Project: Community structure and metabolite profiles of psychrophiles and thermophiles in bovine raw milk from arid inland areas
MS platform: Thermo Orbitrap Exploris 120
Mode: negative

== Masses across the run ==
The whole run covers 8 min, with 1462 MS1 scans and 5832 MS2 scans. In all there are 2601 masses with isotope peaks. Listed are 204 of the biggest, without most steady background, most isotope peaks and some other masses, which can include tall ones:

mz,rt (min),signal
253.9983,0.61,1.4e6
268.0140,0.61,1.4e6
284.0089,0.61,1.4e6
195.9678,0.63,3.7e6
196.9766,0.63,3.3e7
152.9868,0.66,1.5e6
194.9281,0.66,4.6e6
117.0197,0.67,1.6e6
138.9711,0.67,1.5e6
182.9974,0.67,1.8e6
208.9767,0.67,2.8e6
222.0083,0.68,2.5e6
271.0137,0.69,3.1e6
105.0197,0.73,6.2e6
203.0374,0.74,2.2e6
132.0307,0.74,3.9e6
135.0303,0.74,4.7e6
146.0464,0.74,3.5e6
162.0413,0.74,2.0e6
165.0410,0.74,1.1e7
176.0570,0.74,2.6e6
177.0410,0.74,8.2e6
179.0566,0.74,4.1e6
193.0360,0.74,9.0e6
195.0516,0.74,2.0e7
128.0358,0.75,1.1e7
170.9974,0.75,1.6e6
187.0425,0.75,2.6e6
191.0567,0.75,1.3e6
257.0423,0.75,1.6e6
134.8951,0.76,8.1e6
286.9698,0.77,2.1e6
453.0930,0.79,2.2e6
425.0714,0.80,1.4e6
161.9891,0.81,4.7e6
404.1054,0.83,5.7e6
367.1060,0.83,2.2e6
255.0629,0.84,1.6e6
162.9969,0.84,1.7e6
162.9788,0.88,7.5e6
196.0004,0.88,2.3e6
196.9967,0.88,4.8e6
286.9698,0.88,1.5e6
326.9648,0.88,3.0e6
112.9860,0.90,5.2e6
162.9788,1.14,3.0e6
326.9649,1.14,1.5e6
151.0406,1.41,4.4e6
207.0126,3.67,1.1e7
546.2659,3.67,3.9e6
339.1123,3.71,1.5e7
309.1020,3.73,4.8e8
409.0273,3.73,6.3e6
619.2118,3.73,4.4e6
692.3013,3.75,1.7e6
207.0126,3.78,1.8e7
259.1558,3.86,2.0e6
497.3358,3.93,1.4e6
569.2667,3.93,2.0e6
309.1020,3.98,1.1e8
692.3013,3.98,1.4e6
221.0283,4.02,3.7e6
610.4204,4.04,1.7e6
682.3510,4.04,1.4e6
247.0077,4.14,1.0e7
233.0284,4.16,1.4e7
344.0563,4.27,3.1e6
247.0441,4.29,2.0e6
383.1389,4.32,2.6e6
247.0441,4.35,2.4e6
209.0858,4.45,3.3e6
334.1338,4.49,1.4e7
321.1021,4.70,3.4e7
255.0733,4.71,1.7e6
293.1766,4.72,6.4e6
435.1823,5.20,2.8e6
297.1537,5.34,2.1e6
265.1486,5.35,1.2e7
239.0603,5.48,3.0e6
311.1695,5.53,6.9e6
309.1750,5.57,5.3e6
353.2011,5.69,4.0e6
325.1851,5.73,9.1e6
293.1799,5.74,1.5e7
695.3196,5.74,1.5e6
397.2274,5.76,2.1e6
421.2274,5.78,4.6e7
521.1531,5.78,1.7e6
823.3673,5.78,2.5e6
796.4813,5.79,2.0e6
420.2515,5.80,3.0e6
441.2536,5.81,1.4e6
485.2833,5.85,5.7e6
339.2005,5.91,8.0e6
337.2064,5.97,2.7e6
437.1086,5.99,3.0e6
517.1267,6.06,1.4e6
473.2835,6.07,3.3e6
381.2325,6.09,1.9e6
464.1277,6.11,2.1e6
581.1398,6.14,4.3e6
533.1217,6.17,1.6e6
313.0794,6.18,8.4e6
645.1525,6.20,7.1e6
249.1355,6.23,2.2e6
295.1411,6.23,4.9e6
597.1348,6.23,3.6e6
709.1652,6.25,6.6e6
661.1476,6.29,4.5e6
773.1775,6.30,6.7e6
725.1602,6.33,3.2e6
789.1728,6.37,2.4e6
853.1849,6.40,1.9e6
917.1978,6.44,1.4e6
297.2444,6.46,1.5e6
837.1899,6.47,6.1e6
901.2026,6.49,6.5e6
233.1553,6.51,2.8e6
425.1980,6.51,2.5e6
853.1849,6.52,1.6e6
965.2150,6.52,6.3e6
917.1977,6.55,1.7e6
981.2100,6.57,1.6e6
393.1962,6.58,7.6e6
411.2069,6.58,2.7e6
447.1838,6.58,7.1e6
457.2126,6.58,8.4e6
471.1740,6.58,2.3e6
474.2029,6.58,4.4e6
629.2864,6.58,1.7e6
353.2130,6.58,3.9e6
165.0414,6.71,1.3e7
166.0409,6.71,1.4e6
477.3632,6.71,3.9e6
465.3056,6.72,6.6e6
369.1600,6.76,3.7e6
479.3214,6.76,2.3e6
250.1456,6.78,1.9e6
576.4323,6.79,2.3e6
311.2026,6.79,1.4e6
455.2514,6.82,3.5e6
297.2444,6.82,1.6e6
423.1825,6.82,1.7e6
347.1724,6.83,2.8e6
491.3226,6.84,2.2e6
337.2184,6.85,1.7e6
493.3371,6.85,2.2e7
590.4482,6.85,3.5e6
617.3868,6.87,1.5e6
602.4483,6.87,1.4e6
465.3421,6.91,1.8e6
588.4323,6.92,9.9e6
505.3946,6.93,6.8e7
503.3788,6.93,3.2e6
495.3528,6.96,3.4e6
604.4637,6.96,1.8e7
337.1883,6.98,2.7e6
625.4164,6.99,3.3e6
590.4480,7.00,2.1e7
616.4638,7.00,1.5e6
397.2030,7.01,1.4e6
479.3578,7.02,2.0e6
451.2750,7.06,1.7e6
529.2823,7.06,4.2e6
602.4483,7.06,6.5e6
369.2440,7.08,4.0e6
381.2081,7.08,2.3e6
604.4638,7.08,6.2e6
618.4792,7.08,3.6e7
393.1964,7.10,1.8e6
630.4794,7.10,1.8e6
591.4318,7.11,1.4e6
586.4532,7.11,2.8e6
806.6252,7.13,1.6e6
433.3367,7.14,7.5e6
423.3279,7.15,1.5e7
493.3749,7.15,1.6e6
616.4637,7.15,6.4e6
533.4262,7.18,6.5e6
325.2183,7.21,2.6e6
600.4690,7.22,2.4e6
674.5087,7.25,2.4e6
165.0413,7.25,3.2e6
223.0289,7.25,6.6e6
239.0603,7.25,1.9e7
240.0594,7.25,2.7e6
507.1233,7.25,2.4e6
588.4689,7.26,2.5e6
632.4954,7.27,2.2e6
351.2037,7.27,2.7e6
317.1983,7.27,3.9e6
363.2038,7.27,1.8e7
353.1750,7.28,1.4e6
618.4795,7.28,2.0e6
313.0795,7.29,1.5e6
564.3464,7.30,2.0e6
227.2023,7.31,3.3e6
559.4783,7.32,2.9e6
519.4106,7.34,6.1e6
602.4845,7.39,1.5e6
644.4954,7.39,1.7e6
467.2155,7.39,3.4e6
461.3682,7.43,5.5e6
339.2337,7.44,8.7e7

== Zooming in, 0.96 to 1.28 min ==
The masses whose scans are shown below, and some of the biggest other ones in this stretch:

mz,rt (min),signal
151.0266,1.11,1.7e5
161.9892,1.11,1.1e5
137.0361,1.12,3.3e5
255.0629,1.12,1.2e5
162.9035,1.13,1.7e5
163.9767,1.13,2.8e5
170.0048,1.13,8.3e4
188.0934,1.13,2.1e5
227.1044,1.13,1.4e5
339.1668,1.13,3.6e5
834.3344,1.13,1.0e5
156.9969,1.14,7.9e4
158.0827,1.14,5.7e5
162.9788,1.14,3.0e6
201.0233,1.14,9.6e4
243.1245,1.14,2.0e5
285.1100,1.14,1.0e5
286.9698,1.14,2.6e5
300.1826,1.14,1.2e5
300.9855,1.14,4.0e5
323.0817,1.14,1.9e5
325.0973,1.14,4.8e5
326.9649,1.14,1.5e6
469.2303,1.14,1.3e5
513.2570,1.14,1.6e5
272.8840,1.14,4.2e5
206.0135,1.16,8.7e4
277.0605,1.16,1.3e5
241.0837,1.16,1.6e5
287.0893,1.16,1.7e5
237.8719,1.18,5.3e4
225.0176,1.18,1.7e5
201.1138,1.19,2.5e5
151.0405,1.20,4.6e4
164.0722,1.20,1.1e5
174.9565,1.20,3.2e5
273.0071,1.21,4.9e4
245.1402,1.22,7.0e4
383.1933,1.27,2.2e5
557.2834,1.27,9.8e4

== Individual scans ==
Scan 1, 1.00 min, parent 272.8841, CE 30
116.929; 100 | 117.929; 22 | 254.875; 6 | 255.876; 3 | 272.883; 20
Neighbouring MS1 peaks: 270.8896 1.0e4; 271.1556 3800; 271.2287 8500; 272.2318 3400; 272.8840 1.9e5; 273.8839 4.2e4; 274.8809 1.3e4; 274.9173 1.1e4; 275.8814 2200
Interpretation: Likely inorganic or metal-containing ion. This scan alone may not settle the call.

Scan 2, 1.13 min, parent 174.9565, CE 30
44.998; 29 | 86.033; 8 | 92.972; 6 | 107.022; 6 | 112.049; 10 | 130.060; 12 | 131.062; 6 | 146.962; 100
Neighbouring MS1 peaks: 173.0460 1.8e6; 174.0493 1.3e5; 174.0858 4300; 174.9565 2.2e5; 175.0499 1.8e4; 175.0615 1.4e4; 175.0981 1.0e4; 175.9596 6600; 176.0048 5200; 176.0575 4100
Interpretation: Ion formula CH3O8S-; adduct and structure open. Possibly formed in the source.
Fragment ions: 44.998 CHO2- (H2O6S lost)

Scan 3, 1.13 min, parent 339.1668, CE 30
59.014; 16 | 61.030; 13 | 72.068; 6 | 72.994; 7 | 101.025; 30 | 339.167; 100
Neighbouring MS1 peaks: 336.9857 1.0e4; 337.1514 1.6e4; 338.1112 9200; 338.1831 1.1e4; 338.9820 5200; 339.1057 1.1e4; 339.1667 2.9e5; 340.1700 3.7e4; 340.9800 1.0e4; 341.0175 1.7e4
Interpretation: Tentative composition C14H27O9-.
Fragment ions: 59.014 C2H3O2-; 61.030 C2H5O2-; 72.994 C2HO3-; 101.025 C4H5O3-; 339.167 C14H27O9- (precursor)

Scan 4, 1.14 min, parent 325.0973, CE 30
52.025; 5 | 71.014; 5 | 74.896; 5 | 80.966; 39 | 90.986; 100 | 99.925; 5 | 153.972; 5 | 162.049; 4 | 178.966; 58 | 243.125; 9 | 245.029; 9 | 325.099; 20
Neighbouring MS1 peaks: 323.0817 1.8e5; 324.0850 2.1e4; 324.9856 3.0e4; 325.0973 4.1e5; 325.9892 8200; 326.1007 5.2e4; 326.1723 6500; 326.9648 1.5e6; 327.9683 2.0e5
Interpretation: C12H21O8S-; most likely C12H22O8S as [M-H]-. No structure assigned.
Fragment ions: 71.014 C3H3O2-; 80.966 HO3S-; 90.986 C2H3O2S-; 178.966 C4H3O6S- (C8H18O2 lost); 243.125 C12H19O5- (H2O3S lost); 325.099 C12H21O8S- (precursor)

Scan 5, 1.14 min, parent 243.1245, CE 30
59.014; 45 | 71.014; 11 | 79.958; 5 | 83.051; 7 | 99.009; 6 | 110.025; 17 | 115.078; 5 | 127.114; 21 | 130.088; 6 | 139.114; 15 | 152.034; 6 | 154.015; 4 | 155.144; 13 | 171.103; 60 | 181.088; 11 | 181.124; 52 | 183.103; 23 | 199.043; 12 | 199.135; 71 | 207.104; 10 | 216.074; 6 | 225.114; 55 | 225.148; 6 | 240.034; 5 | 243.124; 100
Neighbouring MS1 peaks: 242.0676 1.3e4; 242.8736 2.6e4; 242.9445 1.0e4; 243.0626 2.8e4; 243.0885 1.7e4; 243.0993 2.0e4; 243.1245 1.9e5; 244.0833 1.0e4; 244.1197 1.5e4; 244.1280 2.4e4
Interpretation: Ion formula C12H19O5-; adduct and structure open.
Fragment ions: 59.014 C2H3O2- (C10H16O3 lost); 71.014 C3H3O2- (C9H16O3 lost); 83.051 C5H7O- (C7H12O4 lost); 99.009 C4H3O3- (C8H16O2 lost); 127.114 C8H15O- (C4H4O4 lost); 139.114 C9H15O- (C3H4O4 lost); 155.144 C10H19O- (C2O4 lost); 171.103 C9H15O3- (C3H4O2 lost); 181.088 C10H13O3- (C2H6O2 lost); 181.124 C11H17O2- (CH2O3 lost); 183.103 C10H15O3- (C2H4O2 lost); 199.135 C11H19O3- (CO2 lost); 207.104 C12H15O3- (2 H2O lost); 225.114 C12H17O4- (H2O lost); 243.124 C12H19O5- (precursor)

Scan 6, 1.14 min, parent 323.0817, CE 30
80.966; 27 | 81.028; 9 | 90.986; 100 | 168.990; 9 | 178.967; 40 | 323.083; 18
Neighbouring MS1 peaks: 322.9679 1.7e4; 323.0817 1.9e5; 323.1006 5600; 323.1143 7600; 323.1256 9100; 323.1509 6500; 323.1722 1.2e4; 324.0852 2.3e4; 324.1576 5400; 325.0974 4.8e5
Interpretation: Tentative composition C12H19O8S-.
Fragment ions: 80.966 HO3S-; 90.986 C2H3O2S-; 178.967 C4H3O6S- (C8H16O2 lost); 323.083 C12H19O8S- (precursor)

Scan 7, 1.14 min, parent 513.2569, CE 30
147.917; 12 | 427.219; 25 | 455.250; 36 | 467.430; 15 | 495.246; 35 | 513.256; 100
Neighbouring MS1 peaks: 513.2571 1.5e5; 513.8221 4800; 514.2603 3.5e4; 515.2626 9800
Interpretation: The ion is best explained as C22H41O13-.
Fragment ions: 427.219 C18H35O11- (C4H6O2 lost); 455.250 C20H39O11- (C2H2O2 lost); 495.246 C22H39O12- (H2O lost); 513.256 C22H41O13- (precursor)

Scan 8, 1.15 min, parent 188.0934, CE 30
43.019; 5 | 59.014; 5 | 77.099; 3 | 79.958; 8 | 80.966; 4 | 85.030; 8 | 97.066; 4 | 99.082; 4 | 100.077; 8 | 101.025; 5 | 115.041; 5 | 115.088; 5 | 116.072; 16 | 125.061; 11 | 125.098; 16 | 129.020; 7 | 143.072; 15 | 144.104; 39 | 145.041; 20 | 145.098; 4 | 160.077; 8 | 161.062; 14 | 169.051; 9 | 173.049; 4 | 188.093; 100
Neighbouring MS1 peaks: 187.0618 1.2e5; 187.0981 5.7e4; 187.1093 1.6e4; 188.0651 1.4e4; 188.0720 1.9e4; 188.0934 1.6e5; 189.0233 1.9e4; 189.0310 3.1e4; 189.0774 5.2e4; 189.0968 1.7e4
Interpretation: C8H14NO4-; most likely C8H15NO4 as [M-H]-. No structure assigned.
Fragment ions: 43.019 C2H3O- (C6H11NO3 lost); 59.014 C2H3O2- (C6H11NO2 lost); 85.030 C4H5O2- (C4H9NO2 lost); 97.066 C6H9O- (C2H5NO3 lost); 99.082 C6H11O- (C2H3NO3 lost); 100.077 C5H10NO- (C3H4O3 lost); 101.025 C4H5O3- (C4H9NO lost); 115.041 C5H7O3- (C3H7NO lost); 116.072 C5H10NO2- (C3H4O2 lost); 125.061 C7H9O2- (CH5NO2 lost); 129.020 C5H5O4- (C3H9N lost); 143.072 C7H11O3- (CH3NO lost); 144.104 C7H14NO2- (CO2 lost); 188.093 C8H14NO4- (precursor)

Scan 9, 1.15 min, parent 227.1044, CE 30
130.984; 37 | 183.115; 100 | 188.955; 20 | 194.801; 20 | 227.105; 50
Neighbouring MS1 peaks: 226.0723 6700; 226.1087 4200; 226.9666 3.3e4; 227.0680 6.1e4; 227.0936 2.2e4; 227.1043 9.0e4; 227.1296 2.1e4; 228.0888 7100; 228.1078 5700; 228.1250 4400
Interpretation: Tentative composition C10H15N2O4-. The spectrum may be mixed.
Structure candidates for C10H16N2O4 [M-H]-, most likely first: Pyroglutamylvaline, CC(C)C(NC(=O)C1CCC(=O)N1)C(=O)O, p=15%; something else, p=85%
Fragment ions: 183.115 C9H15N2O2- (CO2 lost); 227.105 C10H15N2O4- (precursor)

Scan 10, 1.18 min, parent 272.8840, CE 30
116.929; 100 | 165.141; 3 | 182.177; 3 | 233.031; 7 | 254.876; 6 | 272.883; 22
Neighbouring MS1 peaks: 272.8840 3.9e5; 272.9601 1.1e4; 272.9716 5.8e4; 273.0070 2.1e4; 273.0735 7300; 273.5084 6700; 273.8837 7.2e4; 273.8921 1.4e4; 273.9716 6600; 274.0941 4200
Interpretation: Likely inorganic or metal-containing ion.

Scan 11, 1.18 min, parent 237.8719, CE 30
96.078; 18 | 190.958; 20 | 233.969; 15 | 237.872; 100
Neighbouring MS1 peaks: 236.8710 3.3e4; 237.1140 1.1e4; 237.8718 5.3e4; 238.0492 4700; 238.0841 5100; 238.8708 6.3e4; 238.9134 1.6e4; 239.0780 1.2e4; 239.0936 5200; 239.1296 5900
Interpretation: Likely inorganic or metal-containing ion. This scan alone may not settle the call.

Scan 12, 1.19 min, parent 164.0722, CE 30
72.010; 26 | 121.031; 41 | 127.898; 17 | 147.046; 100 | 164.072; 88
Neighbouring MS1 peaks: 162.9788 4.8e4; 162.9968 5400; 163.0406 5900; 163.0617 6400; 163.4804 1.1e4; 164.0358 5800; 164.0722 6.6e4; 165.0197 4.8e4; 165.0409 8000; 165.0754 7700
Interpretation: C9H11NO2, seen as [M-H]-; assigned to Phenylalanine, NC(Cc1ccccc1)C(=O)O.
Structure candidates for C9H11NO2 [M-H]-, most likely first: Phenylalanine, NC(Cc1ccccc1)C(=O)O, p=94%; something else, p=6%
Fragment ions: 72.010 C2H2NO2- (C7H8 lost); 121.031 C7H5O2- (C2H5N lost); 147.046 C9H7O2- (NH3 lost); 164.072 C9H10NO2- (precursor)

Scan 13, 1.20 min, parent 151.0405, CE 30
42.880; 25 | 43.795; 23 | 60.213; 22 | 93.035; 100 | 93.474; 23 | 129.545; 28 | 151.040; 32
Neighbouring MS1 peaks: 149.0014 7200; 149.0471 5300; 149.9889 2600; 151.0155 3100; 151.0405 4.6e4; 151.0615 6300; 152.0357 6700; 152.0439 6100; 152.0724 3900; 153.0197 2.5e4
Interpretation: Ion formula C8H7O3-; adduct and structure open. This scan alone may not settle the call.

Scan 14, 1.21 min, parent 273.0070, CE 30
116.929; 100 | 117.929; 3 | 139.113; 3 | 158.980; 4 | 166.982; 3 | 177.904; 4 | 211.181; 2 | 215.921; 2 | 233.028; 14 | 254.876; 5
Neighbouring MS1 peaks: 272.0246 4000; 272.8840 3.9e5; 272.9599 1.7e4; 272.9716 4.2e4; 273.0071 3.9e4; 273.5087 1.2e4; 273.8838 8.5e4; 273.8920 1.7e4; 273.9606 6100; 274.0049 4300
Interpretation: Likely inorganic or metal-containing ion. The spectrum may be mixed.

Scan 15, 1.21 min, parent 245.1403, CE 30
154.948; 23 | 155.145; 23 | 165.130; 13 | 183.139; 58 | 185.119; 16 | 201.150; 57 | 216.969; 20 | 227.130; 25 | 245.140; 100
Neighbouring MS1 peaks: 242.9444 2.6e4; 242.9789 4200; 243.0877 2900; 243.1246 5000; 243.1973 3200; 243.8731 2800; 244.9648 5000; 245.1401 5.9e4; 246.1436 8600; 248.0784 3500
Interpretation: Ion formula C12H21O5-; adduct and structure open.
Fragment ions: 155.145 C10H19O- (C2H2O4 lost); 165.130 C11H17O- (CH4O4 lost); 183.139 C11H19O2- (CH2O3 lost); 185.119 C10H17O3- (C2H4O2 lost); 201.150 C11H21O3- (CO2 lost); 227.130 C12H19O4- (H2O lost); 245.140 C12H21O5- (precursor)

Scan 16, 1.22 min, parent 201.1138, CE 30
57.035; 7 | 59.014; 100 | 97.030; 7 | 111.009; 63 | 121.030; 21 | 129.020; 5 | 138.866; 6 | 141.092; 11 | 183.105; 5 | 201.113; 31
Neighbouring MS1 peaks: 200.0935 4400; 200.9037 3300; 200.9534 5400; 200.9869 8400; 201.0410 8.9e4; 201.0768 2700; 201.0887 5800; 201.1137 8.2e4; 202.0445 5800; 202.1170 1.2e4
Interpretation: Ion formula C10H17O4-; adduct and structure open.
Fragment ions: 57.035 C3H5O- (C7H12O3 lost); 59.014 C2H3O2- (C8H14O2 lost); 97.030 C5H5O2- (C5H12O2 lost); 121.030 C7H5O2-; 129.020 C5H5O4- (C5H12 lost); 141.092 C8H13O2- (C2H4O2 lost); 201.113 C10H17O4- (precursor)

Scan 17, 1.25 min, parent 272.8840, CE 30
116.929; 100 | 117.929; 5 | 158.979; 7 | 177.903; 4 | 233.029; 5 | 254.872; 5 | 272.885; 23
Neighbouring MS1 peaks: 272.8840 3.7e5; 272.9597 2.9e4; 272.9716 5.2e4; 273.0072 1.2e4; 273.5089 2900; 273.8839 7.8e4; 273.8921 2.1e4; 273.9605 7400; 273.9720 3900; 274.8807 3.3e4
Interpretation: Likely inorganic or metal-containing ion.

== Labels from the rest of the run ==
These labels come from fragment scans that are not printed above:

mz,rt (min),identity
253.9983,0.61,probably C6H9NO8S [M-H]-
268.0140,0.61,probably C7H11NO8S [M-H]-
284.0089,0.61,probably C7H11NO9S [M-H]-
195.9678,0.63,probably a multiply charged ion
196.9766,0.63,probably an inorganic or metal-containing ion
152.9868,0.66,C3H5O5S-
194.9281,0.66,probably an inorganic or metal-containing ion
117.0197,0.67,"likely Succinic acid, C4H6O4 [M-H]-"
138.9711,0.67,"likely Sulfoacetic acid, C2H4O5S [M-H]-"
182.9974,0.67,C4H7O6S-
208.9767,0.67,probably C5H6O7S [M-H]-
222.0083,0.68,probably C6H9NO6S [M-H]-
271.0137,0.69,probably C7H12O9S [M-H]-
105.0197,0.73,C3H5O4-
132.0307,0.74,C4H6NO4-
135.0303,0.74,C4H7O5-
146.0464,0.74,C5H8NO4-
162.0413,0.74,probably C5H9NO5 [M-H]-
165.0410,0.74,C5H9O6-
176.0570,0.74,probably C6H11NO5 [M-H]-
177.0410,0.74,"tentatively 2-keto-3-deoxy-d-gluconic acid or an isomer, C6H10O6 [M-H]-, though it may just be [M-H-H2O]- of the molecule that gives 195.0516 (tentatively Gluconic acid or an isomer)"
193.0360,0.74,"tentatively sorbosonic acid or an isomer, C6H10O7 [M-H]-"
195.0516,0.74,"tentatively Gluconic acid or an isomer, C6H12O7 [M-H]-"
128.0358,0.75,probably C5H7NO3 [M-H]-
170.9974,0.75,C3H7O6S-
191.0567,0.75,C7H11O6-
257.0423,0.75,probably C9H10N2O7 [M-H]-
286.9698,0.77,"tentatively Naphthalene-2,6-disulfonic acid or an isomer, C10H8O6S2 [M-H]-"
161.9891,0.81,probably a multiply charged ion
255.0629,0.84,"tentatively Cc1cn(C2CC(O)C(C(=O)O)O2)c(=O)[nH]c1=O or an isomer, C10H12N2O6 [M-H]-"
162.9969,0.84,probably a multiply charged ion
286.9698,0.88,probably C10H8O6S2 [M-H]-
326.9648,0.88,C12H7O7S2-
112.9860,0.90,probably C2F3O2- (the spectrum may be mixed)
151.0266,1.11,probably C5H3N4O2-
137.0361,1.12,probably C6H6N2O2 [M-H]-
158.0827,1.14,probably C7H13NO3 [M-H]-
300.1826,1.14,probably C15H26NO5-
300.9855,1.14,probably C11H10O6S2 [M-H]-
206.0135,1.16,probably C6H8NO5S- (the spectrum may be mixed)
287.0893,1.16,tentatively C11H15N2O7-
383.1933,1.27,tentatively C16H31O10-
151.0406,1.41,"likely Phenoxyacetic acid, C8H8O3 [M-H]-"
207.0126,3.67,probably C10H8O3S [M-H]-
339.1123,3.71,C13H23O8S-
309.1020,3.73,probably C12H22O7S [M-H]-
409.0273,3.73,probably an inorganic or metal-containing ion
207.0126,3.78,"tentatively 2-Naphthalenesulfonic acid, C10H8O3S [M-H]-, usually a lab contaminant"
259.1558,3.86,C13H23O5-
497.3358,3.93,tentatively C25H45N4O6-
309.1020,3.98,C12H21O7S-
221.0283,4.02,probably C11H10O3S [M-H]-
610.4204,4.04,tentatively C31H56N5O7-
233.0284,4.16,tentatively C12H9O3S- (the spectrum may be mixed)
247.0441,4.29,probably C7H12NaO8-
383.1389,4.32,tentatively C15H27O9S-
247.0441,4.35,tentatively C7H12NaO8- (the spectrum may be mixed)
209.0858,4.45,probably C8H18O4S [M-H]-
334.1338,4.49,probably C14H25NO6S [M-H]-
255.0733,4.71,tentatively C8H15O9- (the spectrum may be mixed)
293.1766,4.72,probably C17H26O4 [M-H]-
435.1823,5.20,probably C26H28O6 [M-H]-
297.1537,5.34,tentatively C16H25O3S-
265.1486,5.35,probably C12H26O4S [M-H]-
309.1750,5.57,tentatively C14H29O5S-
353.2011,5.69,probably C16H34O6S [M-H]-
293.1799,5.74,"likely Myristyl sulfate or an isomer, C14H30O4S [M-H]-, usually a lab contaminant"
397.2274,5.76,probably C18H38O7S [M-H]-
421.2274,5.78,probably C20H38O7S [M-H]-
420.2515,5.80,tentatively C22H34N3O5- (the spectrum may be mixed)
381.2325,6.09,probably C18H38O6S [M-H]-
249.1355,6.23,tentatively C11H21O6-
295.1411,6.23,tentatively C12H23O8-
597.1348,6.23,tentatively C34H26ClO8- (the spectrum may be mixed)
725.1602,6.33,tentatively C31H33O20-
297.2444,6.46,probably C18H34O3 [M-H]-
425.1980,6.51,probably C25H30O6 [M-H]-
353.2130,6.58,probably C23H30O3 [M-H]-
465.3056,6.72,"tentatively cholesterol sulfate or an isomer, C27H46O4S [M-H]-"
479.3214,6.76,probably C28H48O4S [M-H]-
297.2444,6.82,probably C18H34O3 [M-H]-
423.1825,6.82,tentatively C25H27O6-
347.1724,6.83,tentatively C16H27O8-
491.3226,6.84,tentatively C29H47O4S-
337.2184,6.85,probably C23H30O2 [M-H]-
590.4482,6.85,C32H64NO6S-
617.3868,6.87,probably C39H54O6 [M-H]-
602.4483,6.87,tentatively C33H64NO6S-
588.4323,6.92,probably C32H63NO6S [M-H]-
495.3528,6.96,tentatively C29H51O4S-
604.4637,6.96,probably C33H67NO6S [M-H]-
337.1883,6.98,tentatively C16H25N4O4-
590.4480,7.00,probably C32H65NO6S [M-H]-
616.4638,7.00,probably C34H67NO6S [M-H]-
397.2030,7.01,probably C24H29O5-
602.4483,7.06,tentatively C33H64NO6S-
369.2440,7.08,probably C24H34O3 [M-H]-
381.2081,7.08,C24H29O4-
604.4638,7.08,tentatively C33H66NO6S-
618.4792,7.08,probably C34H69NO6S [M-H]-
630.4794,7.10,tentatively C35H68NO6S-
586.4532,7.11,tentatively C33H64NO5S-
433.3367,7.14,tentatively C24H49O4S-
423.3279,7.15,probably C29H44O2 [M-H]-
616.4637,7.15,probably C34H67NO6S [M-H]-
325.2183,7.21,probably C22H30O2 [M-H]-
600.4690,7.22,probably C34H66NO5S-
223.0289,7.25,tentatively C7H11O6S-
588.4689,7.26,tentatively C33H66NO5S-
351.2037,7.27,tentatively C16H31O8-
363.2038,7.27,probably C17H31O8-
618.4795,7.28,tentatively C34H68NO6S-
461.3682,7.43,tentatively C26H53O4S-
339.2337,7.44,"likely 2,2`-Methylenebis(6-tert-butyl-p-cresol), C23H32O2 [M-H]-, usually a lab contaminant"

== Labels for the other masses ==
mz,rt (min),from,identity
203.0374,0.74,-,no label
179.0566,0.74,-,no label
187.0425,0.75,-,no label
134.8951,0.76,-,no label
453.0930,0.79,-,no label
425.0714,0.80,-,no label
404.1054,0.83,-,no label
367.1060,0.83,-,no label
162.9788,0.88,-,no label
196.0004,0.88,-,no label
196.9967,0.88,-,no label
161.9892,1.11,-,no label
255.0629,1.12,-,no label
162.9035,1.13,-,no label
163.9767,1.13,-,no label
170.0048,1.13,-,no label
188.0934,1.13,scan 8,probably C8H15NO4 [M-H]-
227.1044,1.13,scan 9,tentatively C10H15N2O4- (the spectrum may be mixed)
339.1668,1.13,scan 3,tentatively C14H27O9-
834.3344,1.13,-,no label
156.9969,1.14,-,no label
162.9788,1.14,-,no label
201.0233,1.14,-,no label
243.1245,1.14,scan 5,C12H19O5-
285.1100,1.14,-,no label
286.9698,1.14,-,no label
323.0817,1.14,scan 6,tentatively C12H19O8S-
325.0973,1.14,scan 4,probably C12H22O8S [M-H]-
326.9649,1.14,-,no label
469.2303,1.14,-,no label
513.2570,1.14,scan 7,C22H41O13-
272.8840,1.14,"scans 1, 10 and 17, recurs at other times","probably an inorganic or metal-containing ion (perhaps background, or a peak's tail)"
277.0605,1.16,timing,probably [M+Cl]- of the molecule that gives 287.0893 (tentatively C10H14N2O5)
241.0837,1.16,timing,probably [M-H]- of the molecule that gives 287.0893 (tentatively C10H14N2O5)
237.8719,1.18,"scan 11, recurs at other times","probably an inorganic or metal-containing ion (perhaps background, or a peak's tail)"
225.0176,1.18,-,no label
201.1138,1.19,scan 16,C10H17O4-
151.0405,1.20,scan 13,probably C8H7O3-
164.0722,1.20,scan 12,"Phenylalanine, C9H11NO2 [M-H]-"
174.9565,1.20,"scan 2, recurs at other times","probably CH3O8S- (perhaps background, or a peak's tail)"
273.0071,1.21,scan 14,probably an inorganic or metal-containing ion
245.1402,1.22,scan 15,C12H21O5-
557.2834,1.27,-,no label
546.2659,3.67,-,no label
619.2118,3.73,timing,probably [2M-H]- of the molecule that gives 309.1020 (C12H22O7S)
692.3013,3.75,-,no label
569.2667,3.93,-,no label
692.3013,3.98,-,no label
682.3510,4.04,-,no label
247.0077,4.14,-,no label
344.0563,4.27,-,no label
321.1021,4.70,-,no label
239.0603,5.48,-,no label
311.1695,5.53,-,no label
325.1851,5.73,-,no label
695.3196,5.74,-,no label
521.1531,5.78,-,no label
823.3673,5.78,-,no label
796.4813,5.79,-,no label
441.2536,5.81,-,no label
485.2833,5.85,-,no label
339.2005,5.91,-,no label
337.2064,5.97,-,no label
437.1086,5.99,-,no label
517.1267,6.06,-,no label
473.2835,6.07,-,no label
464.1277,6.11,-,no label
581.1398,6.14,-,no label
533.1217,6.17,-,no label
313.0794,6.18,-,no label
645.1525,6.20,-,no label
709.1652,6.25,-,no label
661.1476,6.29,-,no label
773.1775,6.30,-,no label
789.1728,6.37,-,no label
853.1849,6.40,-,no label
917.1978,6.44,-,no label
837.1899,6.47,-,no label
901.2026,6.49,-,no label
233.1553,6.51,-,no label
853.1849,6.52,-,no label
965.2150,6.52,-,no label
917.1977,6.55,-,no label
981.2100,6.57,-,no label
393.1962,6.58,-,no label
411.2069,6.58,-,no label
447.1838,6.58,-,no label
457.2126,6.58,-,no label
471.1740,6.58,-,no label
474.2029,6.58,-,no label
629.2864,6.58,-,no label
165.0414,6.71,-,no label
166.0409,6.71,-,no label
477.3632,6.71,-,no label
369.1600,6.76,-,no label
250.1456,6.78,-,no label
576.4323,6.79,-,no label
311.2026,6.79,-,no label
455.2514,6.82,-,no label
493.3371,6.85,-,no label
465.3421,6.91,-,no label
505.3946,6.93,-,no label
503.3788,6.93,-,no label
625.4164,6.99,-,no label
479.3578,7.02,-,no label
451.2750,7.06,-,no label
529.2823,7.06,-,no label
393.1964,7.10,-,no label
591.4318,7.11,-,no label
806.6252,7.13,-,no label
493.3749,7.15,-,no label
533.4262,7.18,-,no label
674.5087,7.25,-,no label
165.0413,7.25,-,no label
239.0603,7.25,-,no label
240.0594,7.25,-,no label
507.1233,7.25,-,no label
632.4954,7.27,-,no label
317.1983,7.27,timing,probably [M-H]- of the molecule that gives 363.2038 (C16H30O6)
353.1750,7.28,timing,probably [M+Cl]- of the molecule that gives 363.2038 (C16H30O6)
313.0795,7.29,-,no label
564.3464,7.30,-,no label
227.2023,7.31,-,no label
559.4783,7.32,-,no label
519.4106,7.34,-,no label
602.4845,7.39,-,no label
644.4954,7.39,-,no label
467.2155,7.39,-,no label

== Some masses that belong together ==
- At 1.16 min, 3 masses probably come from one molecule, C10H14N2O5: 287.0893 [M+HCOO]-, 241.0837 [M-H]- and 277.0605 [M+Cl]-.
- At 3.73 min, 2 masses probably come from one molecule, C12H22O7S: 309.1020 [M-H]- and 619.2118 [2M-H]-.
- At 7.27 min, 3 masses probably come from one molecule, C16H30O6: 363.2038 [M+HCOO]-, 317.1983 [M-H]- and 353.1750 [M+Cl]-.